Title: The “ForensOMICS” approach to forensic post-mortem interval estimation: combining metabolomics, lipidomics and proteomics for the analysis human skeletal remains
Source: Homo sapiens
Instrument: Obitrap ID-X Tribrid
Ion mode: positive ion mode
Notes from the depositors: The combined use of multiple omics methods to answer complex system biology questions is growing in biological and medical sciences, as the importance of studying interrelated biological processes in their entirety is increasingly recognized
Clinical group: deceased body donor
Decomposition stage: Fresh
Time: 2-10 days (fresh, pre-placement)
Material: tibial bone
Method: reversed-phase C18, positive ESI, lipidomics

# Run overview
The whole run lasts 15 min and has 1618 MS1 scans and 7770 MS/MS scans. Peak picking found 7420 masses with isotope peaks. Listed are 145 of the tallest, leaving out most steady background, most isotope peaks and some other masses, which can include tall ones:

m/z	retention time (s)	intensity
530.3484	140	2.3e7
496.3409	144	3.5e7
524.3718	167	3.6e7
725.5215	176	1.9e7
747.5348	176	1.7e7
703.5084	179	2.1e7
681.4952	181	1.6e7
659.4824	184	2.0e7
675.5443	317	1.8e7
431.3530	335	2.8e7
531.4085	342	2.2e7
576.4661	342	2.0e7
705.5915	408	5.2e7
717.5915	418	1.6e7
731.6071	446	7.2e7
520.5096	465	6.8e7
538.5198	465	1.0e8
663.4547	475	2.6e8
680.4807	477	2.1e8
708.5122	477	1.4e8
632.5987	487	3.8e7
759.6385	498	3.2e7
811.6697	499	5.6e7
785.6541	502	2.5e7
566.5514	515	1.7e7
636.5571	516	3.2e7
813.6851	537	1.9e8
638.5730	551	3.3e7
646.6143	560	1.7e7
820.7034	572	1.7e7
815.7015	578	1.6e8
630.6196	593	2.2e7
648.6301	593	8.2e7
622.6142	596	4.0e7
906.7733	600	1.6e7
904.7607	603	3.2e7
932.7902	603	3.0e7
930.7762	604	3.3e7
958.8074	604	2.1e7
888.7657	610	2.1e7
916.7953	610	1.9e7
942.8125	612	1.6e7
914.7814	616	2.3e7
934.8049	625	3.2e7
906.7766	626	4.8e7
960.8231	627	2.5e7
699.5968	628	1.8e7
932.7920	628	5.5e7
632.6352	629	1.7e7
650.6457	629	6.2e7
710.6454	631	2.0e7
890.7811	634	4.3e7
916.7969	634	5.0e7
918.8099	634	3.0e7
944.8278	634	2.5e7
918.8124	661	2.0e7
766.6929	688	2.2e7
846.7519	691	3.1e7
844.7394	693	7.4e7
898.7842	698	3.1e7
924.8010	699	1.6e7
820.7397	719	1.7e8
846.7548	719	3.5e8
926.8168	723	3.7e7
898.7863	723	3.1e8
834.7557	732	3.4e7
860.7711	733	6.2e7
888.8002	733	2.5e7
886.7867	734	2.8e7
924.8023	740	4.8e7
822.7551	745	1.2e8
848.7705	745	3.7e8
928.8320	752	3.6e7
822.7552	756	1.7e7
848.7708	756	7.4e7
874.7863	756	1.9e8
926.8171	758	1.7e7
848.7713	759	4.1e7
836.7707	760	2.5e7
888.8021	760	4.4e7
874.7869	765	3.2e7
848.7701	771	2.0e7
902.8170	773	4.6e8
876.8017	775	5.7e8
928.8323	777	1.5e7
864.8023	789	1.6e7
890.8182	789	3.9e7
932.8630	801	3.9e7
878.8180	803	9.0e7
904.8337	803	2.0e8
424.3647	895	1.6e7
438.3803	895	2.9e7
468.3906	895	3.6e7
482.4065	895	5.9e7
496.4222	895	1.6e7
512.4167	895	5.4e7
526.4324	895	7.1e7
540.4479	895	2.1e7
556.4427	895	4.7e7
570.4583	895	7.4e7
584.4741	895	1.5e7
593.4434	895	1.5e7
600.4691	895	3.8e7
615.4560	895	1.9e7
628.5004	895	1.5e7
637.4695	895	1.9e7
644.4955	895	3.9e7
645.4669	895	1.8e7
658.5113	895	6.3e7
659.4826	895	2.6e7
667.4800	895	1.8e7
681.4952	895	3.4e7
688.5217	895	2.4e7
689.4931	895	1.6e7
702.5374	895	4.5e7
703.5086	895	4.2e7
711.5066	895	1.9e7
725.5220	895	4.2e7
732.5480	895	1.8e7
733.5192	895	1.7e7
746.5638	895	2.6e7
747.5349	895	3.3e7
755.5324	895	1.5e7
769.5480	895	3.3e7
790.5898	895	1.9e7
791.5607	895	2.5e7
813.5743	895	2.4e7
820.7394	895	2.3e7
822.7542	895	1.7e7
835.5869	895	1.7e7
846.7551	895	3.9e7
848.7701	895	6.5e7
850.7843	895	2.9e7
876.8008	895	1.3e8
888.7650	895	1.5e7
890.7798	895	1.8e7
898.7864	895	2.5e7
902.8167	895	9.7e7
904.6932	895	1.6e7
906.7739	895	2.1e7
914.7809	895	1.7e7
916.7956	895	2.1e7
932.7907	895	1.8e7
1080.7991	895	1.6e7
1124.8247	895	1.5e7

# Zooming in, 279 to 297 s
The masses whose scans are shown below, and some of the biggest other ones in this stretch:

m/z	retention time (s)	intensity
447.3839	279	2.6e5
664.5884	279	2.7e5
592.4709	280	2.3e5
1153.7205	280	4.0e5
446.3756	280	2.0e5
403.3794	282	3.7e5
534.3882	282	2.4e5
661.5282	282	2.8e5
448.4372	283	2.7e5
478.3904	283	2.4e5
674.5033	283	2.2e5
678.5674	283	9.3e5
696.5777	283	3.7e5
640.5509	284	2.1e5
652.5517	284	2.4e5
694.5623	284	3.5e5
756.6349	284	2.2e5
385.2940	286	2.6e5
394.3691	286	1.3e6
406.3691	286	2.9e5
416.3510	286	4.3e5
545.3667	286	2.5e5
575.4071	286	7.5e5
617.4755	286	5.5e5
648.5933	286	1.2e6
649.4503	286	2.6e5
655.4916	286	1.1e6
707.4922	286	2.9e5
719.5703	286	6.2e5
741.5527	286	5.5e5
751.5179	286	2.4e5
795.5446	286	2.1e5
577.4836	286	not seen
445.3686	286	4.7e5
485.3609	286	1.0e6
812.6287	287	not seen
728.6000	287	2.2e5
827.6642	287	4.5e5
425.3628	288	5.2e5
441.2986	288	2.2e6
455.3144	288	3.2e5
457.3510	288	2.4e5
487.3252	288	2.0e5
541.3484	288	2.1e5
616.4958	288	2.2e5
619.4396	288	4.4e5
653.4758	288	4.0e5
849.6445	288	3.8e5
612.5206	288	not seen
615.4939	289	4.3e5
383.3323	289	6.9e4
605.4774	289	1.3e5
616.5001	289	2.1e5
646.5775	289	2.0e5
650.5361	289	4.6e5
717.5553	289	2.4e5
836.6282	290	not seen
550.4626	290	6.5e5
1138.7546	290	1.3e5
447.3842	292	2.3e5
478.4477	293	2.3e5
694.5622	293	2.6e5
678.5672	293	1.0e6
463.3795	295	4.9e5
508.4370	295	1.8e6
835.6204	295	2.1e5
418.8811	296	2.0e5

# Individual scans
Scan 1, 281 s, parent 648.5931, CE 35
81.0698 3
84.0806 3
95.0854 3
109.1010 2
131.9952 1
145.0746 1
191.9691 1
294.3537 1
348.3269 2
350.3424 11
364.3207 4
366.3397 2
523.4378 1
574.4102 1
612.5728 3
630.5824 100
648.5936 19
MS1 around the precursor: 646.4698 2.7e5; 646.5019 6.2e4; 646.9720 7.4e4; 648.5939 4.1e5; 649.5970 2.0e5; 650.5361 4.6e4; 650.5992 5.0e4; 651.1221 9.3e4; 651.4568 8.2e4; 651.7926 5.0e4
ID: C41H78NO4+; most likely C41H77NO4 as [M+H]+. No structure assigned. (p = 0.87).
Peaks:
- m/z 350.3424 C23H44NO+
- m/z 630.5824 C41H76NO3+
- m/z 648.5936 C41H78NO4+ (precursor)

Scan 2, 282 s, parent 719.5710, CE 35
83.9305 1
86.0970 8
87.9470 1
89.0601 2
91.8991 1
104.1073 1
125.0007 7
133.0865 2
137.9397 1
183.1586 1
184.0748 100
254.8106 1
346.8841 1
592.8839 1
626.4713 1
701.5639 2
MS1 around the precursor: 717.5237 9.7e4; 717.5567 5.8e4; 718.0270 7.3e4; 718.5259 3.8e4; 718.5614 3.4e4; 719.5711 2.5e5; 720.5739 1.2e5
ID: C39H80N2O7P+; most likely C39H79N2O7P as [M+H]+. No structure assigned. (p = 0.90).
Peaks:
- m/z 86.0970 C5H12N+
- m/z 125.0007 C2H6O4P+
- m/z 184.0748 C12H10NO+

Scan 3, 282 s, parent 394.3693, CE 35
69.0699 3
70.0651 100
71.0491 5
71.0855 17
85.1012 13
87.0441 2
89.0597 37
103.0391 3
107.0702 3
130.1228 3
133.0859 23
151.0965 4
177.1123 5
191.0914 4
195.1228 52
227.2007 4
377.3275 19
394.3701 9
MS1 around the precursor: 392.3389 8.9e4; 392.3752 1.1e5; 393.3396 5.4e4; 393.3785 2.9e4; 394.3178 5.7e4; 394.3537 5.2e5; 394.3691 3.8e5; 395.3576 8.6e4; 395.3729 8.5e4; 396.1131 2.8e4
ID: Small ions: 89.0597 C4H9O2+, 85.1012 C6H13+, 71.0855 C5H11+, 70.0651 C4H8N+. Possible markers: 89.0597 (polyethylene glycol unit), 70.0651 (proline immonium). No formula scored well. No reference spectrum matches. The spectrum may be mixed.

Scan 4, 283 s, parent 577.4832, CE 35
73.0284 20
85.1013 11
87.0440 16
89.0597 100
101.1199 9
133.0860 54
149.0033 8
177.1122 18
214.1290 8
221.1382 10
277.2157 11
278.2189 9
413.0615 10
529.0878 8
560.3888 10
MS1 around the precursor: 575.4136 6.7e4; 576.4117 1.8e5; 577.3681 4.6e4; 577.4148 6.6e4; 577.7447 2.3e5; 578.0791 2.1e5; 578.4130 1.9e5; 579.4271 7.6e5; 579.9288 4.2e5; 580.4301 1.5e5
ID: The ion is C36H65O5+. A better scan would help confirm this. (p = 0.96).
Peaks:
- m/z 73.0284 C3H5O2+
- m/z 85.1013 C6H13+
- m/z 87.0440 C4H7O2+
- m/z 277.2157 C18H29O2+

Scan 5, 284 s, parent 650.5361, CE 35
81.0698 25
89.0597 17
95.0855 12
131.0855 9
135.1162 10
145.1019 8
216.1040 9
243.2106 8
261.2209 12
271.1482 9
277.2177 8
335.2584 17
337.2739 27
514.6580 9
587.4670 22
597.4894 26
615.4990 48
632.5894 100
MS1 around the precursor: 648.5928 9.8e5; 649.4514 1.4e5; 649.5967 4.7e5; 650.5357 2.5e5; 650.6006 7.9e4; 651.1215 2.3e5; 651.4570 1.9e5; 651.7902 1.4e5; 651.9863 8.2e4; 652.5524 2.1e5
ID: The ion is C39H72NO6+. A better scan would help confirm this. (p = 0.96) The spectrum may be mixed.
Peaks:
- m/z 81.0698 C6H9+
- m/z 95.0855 C7H11+
- m/z 131.0855 C10H11+
- m/z 135.1162 C10H15+
- m/z 145.1019 C11H13+
- m/z 243.2106 C18H27+
- m/z 261.2209 C18H29O+
- m/z 271.1482 C21H19+
- m/z 335.2584 C21H35O3+
- m/z 337.2739 C21H37O3+
- m/z 587.4670 C37H63O5+
- m/z 597.4894 C39H65O4+
- m/z 615.4990 C39H67O5+

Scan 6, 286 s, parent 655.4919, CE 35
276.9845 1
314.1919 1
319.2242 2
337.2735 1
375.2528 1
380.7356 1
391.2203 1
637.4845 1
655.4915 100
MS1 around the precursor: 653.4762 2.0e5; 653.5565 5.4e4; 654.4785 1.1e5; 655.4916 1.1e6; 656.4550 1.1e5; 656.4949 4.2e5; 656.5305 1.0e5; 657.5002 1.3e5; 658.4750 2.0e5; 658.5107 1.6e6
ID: Ion formula probably C39H68NaO6+. A better scan would help confirm this. (p = 0.73).
Peaks:
- m/z 319.2242 C18H32NaO3+
- m/z 337.2735 C21H37O3+
- m/z 375.2528 C23H35O4+
- m/z 655.4915 C39H68NaO6+ (precursor)

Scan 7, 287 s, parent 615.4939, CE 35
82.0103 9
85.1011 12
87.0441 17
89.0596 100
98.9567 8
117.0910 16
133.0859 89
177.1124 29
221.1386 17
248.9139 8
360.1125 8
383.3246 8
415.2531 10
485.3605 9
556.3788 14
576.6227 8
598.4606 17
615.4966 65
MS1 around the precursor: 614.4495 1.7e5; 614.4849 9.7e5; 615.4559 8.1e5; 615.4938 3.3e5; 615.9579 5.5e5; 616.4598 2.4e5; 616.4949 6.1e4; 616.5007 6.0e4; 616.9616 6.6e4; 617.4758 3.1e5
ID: Small ions: 117.0910 C6H13O2+, 89.0596 C4H9O2+, 87.0441 C4H7O2+, 85.1011 C6H13+. Possible markers: 89.0596 (polyethylene glycol unit). Ranked ion formulas (unconfirmed): C34H67N2O7+ 0.16. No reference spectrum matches. The spectrum may be mixed.

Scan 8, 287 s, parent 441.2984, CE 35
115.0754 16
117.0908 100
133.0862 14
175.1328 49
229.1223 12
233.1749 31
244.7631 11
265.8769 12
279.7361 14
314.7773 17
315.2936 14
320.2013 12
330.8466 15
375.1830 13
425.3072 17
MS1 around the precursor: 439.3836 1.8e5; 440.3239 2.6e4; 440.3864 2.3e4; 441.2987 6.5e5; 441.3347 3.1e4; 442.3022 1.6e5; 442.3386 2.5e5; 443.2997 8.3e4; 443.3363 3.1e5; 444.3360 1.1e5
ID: C26H42NaO4+; most likely C26H42O4 as [M+Na]+. No structure assigned. A better scan would help confirm this. (p = 0.72).
Chance of each structure for C26H42O4 [M+Na]+:
- 0.23 Diisononyl phthalate, CC(C)CCCCCCOC(=O)c1ccccc1C(=O)OCCCCCCC(C)C
- 0.03 bis(2,5-dimethylheptyl) benzene-1,2-dicarboxylate, CCC(C)CCC(C)COC(=O)c1ccccc1C(=O)OCC(C)CCC(C)CC
- 0.03 bis(2-methyloctyl) benzene-1,2-dicarboxylate, CCCCCCC(C)COC(=O)c1ccccc1C(=O)OCC(C)CCCCCC
- 0.71 other
Peaks:
- m/z 115.0754 C6H11O2+
- m/z 117.0908 C6H13O2+
- m/z 175.1328 C9H19O3+
- m/z 229.1223 C15H17O2+
- m/z 233.1749 C12H25O4+

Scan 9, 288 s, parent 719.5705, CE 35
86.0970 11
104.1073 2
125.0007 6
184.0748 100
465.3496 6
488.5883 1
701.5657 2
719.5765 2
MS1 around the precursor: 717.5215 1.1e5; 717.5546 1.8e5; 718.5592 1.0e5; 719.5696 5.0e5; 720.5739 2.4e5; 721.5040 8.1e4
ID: C39H80N2O7P+; most likely C39H79N2O7P as [M+H]+. No structure assigned. A better scan would help confirm this. (p = 0.85).
Peaks:
- m/z 86.0970 C5H12N+
- m/z 125.0007 C2H6O4P+
- m/z 184.0748 C12H10NO+
- m/z 719.5765 C39H80N2O7P+ (precursor)

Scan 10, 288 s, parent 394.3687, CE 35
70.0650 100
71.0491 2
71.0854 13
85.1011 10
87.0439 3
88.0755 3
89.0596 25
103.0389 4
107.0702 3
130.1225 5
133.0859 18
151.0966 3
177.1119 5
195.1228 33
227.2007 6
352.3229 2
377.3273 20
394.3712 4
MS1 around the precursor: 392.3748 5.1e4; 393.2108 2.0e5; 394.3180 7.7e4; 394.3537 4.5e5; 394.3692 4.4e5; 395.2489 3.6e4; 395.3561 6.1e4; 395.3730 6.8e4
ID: Small ions: 89.0596 C4H9O2+, 85.1011 C6H13+, 71.0854 C5H11+, 70.0650 C4H8N+. Possible markers: 89.0596 (polyethylene glycol unit), 70.0650 (proline immonium). No formula scored well. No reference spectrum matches. The spectrum may be mixed.

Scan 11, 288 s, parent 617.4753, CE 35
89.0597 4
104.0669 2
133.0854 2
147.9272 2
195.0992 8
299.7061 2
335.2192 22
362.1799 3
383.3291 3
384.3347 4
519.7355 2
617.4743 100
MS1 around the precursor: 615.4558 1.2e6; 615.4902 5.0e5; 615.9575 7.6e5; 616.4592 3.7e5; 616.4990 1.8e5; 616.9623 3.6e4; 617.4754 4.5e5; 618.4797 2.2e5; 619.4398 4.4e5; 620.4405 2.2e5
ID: C36H66NaO6+; most likely C36H66O6 as [M+Na]+. No structure assigned. Another ion of the same compound would help confirm this. (p = 0.82).
Peaks:
- m/z 195.0992 C9H16NaO3+
- m/z 335.2192 C18H32NaO4+
- m/z 383.3291 C25H44NaO+
- m/z 617.4743 C36H66NaO6+ (precursor)

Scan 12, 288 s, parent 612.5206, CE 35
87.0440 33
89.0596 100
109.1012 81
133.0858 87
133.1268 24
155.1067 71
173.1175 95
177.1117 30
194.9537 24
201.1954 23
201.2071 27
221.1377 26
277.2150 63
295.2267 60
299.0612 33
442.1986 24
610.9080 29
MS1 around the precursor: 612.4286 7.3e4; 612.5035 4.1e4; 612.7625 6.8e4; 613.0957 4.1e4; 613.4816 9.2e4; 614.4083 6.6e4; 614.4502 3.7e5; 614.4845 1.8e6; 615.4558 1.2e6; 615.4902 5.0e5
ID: C36H70NO6+; most likely C36H66O6 as [M+NH4]+. No structure assigned. A better scan would help confirm this. (p = 0.83).
Peaks:
- m/z 87.0440 C4H7O2+
- m/z 109.1012 C8H13+
- m/z 155.1067 C9H15O2+
- m/z 173.1175 C9H17O3+
- m/z 295.2267 C18H31O3+

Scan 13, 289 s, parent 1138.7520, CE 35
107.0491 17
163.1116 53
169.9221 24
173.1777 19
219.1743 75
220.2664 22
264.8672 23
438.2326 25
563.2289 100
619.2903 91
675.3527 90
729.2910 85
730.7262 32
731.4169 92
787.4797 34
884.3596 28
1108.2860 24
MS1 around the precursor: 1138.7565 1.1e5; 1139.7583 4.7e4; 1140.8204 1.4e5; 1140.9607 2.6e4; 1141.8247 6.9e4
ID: Small ions: 163.1116 C11H15O+, 107.0491 C7H7O+. No formula scored well. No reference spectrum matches.

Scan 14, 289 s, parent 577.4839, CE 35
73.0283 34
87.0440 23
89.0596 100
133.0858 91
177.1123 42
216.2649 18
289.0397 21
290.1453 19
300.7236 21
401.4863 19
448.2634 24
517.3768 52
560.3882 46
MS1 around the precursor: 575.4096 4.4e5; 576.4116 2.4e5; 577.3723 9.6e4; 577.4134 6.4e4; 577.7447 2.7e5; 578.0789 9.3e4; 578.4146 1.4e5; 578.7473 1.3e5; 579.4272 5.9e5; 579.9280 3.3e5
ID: Ion formula probably C36H65O5+. A better scan would help confirm this. (p = 0.73).
Peaks:
- m/z 73.0283 C3H5O2+
- m/z 87.0440 C4H7O2+

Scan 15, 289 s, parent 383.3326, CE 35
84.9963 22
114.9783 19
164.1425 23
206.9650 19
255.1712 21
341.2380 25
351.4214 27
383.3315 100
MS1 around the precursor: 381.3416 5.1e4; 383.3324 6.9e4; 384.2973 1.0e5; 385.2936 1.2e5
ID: The ion is C27H43O+. A better scan would help confirm this. Some main peaks are unassigned, so the spectrum may be mixed.

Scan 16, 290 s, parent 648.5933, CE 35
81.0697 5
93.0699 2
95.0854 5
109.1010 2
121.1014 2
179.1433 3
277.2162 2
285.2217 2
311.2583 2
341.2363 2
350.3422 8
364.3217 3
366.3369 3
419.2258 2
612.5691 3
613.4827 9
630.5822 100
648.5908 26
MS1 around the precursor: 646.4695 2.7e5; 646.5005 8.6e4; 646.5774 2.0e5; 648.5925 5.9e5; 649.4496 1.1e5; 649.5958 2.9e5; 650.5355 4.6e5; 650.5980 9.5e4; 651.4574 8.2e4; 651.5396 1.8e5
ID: C41H78NO4+; most likely C41H77NO4 as [M+H]+. No structure assigned. (p = 0.85).
Peaks:
- m/z 81.0697 C6H9+
- m/z 95.0854 C7H11+
- m/z 350.3422 C23H44NO+
- m/z 630.5822 C41H76NO3+
- m/z 648.5908 C41H78NO4+ (precursor)

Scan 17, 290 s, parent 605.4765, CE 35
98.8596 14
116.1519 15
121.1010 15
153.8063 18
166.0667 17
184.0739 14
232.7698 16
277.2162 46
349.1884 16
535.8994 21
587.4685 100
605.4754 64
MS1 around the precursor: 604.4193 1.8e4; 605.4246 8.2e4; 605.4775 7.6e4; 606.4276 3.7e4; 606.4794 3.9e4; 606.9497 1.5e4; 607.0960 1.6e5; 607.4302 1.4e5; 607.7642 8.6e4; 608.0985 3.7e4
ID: Ion formula probably C37H65O6+. A better scan would help confirm this. (p = 0.83) The spectrum may be mixed.
Peaks:
- m/z 121.1010 C9H13+
- m/z 277.2162 C18H29O2+
- m/z 587.4685 C37H63O5+
- m/z 605.4754 C37H65O6+ (precursor)

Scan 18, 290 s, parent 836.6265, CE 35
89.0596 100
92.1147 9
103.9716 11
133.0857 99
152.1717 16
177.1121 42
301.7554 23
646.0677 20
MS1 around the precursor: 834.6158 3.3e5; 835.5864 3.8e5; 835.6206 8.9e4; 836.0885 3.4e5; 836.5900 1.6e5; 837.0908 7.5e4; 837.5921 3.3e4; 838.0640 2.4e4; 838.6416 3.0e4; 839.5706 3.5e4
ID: Small ions: 89.0596 C4H9O2+. Possible markers: 89.0596 (polyethylene glycol unit). No formula scored well. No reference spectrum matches.

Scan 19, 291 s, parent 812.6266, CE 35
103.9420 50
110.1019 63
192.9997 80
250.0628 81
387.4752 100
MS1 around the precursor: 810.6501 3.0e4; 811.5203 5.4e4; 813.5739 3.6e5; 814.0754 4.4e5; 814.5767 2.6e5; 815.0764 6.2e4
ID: Ion formula probably C46H86NO10+. A better scan would help confirm this.

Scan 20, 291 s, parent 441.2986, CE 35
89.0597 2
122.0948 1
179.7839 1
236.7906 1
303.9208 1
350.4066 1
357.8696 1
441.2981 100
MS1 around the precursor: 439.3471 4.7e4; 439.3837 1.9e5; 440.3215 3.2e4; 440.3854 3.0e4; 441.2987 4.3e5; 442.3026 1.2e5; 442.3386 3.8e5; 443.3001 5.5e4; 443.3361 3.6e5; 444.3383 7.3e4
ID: Ion formula probably C26H42NaO4+. A better scan would help confirm this.

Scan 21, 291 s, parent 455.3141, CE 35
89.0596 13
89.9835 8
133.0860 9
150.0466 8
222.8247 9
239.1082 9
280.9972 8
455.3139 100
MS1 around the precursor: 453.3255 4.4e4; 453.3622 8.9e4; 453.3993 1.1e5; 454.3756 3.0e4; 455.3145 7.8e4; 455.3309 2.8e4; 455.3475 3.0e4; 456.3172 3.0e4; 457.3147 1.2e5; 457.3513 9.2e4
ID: The ion is C27H44NaO4+. Another ion of the same compound would help confirm this.

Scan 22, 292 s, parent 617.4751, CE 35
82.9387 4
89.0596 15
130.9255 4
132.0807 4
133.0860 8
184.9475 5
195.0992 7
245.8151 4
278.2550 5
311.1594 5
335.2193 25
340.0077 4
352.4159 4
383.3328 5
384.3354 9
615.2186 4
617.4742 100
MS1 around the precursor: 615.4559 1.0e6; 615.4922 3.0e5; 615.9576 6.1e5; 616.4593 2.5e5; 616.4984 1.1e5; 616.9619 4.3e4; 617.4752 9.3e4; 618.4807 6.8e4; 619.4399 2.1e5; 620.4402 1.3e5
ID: C36H66NaO6+; most likely C36H66O6 as [M+Na]+. No structure assigned. Another ion of the same compound would help confirm this. (p = 0.81).
Peaks:
- m/z 195.0992 C9H16NaO3+
- m/z 335.2193 C18H32NaO4+
- m/z 617.4742 C36H66NaO6+ (precursor)

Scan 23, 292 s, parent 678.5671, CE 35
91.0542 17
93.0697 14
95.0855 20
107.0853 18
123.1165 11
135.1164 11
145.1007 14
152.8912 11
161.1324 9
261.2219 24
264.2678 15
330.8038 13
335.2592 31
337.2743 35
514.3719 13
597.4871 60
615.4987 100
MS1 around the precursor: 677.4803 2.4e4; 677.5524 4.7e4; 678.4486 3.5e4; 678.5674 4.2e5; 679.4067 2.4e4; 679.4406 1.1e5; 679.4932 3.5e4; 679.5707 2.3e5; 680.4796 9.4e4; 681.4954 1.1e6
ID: The ion is C41H76NO6+. (p = 0.97).
Peaks:
- m/z 91.0542 C7H7+
- m/z 93.0697 C7H9+
- m/z 95.0855 C7H11+
- m/z 107.0853 C8H11+
- m/z 123.1165 C9H15+
- m/z 135.1164 C10H15+
- m/z 145.1007 C11H13+
- m/z 161.1324 C12H17+
- m/z 261.2219 C18H29O+
- m/z 264.2678 C18H34N+
- m/z 335.2592 C21H35O3+
- m/z 337.2743 C21H37O3+
- m/z 597.4871 C39H65O4+
- m/z 615.4987 C39H67O5+

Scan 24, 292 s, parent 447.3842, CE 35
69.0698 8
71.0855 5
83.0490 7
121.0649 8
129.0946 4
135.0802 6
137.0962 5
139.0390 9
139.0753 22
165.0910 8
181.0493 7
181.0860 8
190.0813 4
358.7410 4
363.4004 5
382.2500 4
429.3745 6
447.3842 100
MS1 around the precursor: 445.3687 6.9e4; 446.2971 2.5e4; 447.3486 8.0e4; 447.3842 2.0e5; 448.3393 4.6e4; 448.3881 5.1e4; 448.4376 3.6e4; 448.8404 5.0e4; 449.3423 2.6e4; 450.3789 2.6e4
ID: The ion is C29H51O3+. (p = 0.93).
Chance of each structure for C29H50O3 [M+H]+:
- 0.20 Tocopherylquinone, CC1=C(C)C(=O)C(CCC(C)(O)CCCC(C)CCCC(C)CCCC(C)C)=C(C)C1=O
- 0.11 Cc1c(O)c(C)c2c(c1CO)OC(C)(CCCC(C)CCCC(C)CCCC(C)C)CC2
- 0.10 Cc1c(C)c2c(c(C)c1O)CCC(C)(CCCC(C)CC(O)CC(C)CCCC(C)C)O2
- 0.10 13-hydroxy-alpha-tocopherol, Cc1c(C)c2c(c(C)c1O)CCC(C)(CCCC(C)CCCC(C)CCCC(C)CO)O2
- 0.09 Cc1c(C)c2c(c(C)c1OO)CCC(C)(CCCC(C)CCCC(C)CCCC(C)C)O2
- 0.40 other
Peaks:
- m/z 69.0698 C5H9+
- m/z 71.0855 C5H11+
- m/z 83.0490 C5H7O+
- m/z 121.0649 C8H9O+
- m/z 135.0802 C9H11O+
- m/z 137.0962 C9H13O+
- m/z 139.0390 C7H7O3+
- m/z 139.0753 C8H11O2+
- m/z 165.0910 C10H13O2+
- m/z 181.0860 C10H13O3+
- m/z 447.3842 C29H51O3+ (precursor)

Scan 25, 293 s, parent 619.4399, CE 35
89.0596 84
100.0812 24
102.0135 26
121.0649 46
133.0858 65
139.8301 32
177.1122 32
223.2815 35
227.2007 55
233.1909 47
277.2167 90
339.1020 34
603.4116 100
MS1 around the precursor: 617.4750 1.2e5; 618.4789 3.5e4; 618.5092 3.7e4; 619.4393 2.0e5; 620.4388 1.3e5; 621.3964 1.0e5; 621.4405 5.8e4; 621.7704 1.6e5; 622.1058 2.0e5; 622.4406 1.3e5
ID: Small ions: 121.0649 C8H9O+, 89.0596 C4H9O2+. Possible markers: 89.0596 (polyethylene glycol unit). Ranked ion formulas (unconfirmed): C33H63O10+ 0.17. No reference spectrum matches.

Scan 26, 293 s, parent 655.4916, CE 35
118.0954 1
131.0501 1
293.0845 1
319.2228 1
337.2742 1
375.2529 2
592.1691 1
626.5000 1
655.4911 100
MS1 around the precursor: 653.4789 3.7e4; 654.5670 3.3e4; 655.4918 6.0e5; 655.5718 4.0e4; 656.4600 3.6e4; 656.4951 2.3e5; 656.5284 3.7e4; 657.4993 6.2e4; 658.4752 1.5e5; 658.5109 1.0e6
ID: Ion formula probably C39H68NaO6+. A better scan would help confirm this.

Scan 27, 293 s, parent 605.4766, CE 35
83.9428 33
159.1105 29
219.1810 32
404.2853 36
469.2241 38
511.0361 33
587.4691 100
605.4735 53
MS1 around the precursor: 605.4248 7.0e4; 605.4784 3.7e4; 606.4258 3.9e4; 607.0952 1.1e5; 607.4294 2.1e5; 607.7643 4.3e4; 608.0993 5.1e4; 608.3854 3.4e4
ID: Ion formula probably C37H65O6+. A better scan would help confirm this. The spectrum may be mixed.

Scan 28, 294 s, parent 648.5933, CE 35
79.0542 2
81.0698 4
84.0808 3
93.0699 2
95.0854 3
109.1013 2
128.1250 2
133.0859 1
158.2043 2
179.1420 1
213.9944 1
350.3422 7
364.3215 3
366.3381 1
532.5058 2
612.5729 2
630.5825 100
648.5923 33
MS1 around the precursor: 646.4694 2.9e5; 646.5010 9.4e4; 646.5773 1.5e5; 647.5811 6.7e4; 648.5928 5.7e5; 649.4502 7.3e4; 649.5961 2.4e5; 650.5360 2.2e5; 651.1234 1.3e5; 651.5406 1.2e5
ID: C41H78NO4+; most likely C41H77NO4 as [M+H]+. No structure assigned. (p = 0.86).
Peaks:
- m/z 81.0698 C6H9+
- m/z 350.3422 C23H44NO+
- m/z 630.5825 C41H76NO3+
- m/z 648.5923 C41H78NO4+ (precursor)

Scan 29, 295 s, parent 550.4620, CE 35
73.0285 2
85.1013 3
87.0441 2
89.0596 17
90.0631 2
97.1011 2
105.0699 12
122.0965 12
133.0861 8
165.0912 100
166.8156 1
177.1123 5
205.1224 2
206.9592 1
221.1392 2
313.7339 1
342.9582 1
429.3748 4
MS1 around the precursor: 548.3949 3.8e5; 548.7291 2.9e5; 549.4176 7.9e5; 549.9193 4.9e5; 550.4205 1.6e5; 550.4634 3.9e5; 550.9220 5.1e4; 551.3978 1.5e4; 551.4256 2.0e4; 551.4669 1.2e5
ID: Ion formula probably C37H60NO2+. (p = 0.60) The spectrum may be mixed.
Peaks:
- m/z 105.0699 C8H9+
- m/z 122.0965 C8H12N+
- m/z 165.0912 C10H13O2+

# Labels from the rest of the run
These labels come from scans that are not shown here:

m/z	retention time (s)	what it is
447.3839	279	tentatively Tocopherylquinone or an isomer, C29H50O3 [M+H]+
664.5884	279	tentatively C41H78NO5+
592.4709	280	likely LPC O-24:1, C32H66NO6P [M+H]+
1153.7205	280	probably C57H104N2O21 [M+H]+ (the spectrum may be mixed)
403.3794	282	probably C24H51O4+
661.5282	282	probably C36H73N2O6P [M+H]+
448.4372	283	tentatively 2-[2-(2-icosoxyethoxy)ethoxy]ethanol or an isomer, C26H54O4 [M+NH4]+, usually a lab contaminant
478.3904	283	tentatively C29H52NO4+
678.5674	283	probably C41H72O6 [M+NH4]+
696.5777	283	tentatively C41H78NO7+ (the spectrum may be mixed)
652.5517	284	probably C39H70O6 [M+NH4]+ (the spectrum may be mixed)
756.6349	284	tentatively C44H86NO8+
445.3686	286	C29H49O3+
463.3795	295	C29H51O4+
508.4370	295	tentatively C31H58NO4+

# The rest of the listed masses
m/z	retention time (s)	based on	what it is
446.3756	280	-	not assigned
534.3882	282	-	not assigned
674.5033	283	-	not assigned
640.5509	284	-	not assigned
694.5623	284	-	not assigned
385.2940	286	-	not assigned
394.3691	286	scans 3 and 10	not assigned
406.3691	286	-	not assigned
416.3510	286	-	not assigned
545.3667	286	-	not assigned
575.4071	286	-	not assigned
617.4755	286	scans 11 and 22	probably C36H66O6 [M+Na]+
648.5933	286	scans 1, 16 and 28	probably C41H77NO4 [M+H]+
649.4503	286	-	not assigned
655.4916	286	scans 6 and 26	tentatively C39H68NaO6+
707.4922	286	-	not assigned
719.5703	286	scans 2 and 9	probably C39H79N2O7P [M+H]+
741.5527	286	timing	probably [M+Na]+ of the molecule that gives 719.5703 (C39H79N2O7P)
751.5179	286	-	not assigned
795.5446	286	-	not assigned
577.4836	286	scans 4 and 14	probably C36H65O5+ (not in the survey scan, so doubtful)
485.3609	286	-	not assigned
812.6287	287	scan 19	tentatively C46H86NO10+ (not in the survey scan, so doubtful)
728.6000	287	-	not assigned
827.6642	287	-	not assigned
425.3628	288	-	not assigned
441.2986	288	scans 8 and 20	probably C26H42O4 [M+Na]+
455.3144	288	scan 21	probably C27H44NaO4+
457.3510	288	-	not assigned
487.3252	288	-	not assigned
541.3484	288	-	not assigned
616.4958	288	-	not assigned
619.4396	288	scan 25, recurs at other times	not assigned (perhaps background, or a peak's tail)
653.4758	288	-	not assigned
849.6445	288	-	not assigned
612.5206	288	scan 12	probably C36H66O6 [M+NH4]+ (not in the survey scan, so doubtful)
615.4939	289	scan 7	not assigned
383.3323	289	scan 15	probably C27H43O+ (the spectrum may be mixed)
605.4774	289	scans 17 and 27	tentatively C37H65O6+ (the spectrum may be mixed)
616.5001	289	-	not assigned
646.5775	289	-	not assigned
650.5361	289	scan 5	probably C39H72NO6+ (the spectrum may be mixed)
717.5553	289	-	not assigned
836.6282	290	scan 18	not assigned
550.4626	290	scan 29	tentatively C37H60NO2+ (the spectrum may be mixed)
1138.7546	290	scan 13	not assigned
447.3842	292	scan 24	C29H51O3+
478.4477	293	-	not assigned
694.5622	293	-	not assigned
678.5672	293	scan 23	C41H76NO6+
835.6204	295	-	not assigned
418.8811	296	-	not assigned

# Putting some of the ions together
- At 286 s, 2 masses probably come from one molecule, C39H79N2O7P: 719.5703 [M+H]+ and 741.5527 [M+Na]+.